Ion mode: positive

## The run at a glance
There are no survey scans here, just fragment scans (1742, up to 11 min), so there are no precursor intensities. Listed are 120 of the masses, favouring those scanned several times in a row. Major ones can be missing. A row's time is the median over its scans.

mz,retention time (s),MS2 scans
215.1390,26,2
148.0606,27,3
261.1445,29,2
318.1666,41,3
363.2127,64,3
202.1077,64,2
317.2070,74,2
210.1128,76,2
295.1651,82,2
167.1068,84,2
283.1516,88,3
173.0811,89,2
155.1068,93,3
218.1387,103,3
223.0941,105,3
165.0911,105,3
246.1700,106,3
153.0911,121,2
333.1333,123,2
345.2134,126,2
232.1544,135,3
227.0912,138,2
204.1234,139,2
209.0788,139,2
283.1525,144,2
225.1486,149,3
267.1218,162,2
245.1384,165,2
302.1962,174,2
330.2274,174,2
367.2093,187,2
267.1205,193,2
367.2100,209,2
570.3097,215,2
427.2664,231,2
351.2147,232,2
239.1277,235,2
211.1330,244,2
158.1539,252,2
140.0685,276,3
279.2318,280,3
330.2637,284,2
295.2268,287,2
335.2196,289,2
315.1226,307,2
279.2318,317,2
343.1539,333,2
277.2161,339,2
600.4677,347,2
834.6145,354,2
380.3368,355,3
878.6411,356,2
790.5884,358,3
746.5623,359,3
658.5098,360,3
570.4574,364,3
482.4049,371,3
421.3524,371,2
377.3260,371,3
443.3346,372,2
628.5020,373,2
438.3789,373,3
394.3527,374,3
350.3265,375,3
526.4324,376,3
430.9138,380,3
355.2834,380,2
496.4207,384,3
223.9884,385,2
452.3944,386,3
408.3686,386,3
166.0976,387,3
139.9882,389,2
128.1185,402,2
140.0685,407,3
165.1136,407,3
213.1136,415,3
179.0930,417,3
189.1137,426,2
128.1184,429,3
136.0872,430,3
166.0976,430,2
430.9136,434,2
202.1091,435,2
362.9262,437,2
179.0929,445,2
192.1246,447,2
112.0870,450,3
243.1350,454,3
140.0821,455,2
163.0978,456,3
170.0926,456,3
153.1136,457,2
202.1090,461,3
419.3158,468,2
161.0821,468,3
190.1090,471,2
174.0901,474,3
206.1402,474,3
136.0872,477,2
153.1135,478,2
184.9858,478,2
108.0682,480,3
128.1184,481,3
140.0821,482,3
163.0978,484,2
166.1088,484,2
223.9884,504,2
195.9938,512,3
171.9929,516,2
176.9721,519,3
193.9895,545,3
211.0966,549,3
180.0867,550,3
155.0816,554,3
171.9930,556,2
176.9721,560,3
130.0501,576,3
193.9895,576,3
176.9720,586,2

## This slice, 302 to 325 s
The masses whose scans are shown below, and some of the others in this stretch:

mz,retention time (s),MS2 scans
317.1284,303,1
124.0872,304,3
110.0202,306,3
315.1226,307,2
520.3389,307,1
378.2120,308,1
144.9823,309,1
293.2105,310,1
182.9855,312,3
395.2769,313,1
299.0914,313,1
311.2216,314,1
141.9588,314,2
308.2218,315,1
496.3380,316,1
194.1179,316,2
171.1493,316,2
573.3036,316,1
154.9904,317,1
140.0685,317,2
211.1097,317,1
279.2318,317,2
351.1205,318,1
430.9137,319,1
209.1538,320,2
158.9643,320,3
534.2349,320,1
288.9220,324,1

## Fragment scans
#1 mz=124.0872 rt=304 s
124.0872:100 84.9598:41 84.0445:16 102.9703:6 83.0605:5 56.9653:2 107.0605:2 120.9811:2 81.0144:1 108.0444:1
Tentative composition C6H10N3+. This spectrum alone may not be enough to confirm it.

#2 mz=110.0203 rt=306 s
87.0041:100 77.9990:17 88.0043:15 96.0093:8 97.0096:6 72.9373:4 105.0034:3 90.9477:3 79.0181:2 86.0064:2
Reads as inorganic or metal-containing ion. A better scan would help confirm this.

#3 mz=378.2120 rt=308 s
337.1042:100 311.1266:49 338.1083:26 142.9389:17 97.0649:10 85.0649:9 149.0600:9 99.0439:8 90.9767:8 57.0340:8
Tentative composition C17H32NO8+. A better scan would help confirm this. Some main peaks are unassigned, so the spectrum may be mixed.

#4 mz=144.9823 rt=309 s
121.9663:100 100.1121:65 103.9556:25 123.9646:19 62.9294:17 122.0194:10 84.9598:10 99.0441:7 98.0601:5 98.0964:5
Reads as inorganic or metal-containing ion. A better scan would help confirm this.

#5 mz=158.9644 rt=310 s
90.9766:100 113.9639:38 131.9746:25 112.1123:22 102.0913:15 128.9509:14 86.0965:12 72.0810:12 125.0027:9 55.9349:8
Reads as salt cluster ion. A better scan would help confirm this.

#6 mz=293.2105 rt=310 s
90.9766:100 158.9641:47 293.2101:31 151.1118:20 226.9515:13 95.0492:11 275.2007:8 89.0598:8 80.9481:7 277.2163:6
Tentative composition C18H29O3+. A better scan would help confirm this. Some main peaks are unassigned, so the spectrum may be mixed.

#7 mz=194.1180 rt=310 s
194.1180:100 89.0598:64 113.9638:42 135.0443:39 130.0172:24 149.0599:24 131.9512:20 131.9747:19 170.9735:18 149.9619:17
The ion is C11H16NO2+. A better scan would help confirm this.

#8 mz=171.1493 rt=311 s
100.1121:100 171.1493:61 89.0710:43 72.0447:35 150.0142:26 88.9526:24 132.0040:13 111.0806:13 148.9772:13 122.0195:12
Likely formula C9H18N2O ([M+H]+, ion C9H19N2O+).
Peaks:
72.0447 C3H6NO+ (C6H13N lost)
89.0710 C3H9N2O+ (C6H10 lost)
100.1121 C6H14N+ (C3H5NO lost)
111.0806 C7H11O+ (C2H8N2 lost)
171.1493 C9H19N2O+ (precursor)

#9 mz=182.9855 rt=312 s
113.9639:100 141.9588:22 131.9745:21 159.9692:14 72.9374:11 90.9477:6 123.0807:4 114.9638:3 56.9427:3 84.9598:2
Reads as inorganic or metal-containing ion.

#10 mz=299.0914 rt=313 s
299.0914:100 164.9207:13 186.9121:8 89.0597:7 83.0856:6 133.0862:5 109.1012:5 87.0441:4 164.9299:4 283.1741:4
Tentative composition C17H15O5+. This spectrum alone may not be enough to confirm it.

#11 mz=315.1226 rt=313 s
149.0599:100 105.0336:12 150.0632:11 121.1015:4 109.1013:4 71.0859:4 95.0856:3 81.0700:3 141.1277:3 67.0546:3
Likely Diethylene glycol dibenzoate, O=C(OCCOCCOC(=O)c1ccccc1)c1ccccc1 (C18H18O5, [M+H]+).
Peaks:
105.0336 C7H5O+ benzoyl
149.0599 C9H9O2+ (*CCOC(=O)c1ccccc1)
Chance of each structure for C18H18O5 [M+H]+:
82% Diethylene glycol dibenzoate, O=C(OCCOCCOC(=O)c1ccccc1)c1ccccc1
18% none of these

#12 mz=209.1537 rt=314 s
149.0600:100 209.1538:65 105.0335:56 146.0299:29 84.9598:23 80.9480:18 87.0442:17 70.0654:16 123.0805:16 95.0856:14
By mass alone: 123.0805 C8H11O+, 95.0856 C7H11+, 87.0442 C4H7O2+. No formula scored well. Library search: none.

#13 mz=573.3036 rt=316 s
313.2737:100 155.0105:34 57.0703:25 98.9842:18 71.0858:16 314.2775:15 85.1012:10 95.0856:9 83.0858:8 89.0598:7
Likely the lipid LPI 16:0 (C25H49O12P, [M+H]+).
Peaks:
57.0703 C4H9+
71.0858 C5H11+
83.0858 C6H11+
85.1012 C6H13+
89.0598 C4H9O2+
95.0856 C7H11+
98.9842 H4O4P+
155.0105 C3H8O5P+
313.2737 C19H37O3+

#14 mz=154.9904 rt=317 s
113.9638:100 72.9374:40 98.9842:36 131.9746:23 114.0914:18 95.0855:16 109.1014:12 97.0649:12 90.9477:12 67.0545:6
Reads as inorganic or metal-containing ion.

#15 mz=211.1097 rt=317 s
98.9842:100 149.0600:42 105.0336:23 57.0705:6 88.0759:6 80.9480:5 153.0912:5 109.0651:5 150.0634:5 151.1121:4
Tentative composition C8H20O4P+. Class: Organic phosphoric acids and derivatives.
Peaks:
57.0705 C4H9+ (C4H11O4P lost)
98.9842 H4O4P+ (C8H16 lost)
109.0651 C7H9O+

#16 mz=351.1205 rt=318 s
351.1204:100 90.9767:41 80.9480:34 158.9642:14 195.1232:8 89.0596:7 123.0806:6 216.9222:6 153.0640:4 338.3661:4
The ion is C19H20NaO5+. Another ion of the same compound would help confirm this.

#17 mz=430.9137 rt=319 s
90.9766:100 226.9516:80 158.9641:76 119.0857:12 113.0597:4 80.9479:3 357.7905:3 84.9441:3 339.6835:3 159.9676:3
Reads as salt cluster ion.

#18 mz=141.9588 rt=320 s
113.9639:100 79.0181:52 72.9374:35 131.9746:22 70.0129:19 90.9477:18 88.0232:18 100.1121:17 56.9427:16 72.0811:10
Reads as inorganic or metal-containing ion.

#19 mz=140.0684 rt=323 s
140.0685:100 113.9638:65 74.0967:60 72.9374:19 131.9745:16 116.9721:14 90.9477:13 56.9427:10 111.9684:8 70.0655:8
By mass alone: 70.0655 C4H8N+. No formula scored well. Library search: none.

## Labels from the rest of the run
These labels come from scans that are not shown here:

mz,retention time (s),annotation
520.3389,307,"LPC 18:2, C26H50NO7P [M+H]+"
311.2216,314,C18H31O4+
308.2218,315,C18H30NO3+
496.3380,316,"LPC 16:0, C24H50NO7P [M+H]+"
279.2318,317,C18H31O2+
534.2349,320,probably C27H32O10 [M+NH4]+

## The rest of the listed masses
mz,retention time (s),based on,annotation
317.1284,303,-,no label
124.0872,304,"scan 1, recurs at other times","tentatively C6H10N3+ (perhaps background, or a peak's tail)"
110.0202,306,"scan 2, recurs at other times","probably an inorganic or metal-containing ion (perhaps background, or a peak's tail)"
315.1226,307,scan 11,"likely Diethylene glycol dibenzoate, C18H18O5 [M+H]+, usually a lab contaminant"
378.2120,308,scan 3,tentatively C17H32NO8+ (the spectrum may be mixed)
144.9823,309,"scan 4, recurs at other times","probably an inorganic or metal-containing ion (perhaps background, or a peak's tail)"
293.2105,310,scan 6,tentatively C18H29O3+ (the spectrum may be mixed)
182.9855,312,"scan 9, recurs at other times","probably an inorganic or metal-containing ion (perhaps background, or a peak's tail)"
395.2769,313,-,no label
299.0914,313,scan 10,tentatively C17H15O5+
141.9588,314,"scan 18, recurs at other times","probably an inorganic or metal-containing ion (perhaps background, or a peak's tail)"
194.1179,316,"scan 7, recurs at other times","probably C11H16NO2+ (perhaps background, or a peak's tail)"
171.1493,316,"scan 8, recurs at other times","probably C9H18N2O [M+H]+ (perhaps background, or a peak's tail)"
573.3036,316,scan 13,"likely LPI 16:0, C25H49O12P [M+H]+"
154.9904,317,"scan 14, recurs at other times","probably an inorganic or metal-containing ion (perhaps background, or a peak's tail)"
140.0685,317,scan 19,no label
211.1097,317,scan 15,tentatively C8H20O4P+
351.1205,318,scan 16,probably C19H20NaO5+
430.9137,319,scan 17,probably a salt cluster ion
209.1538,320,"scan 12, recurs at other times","no label (perhaps background, or a peak's tail)"
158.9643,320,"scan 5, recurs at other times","probably a salt cluster ion (perhaps background, or a peak's tail)"
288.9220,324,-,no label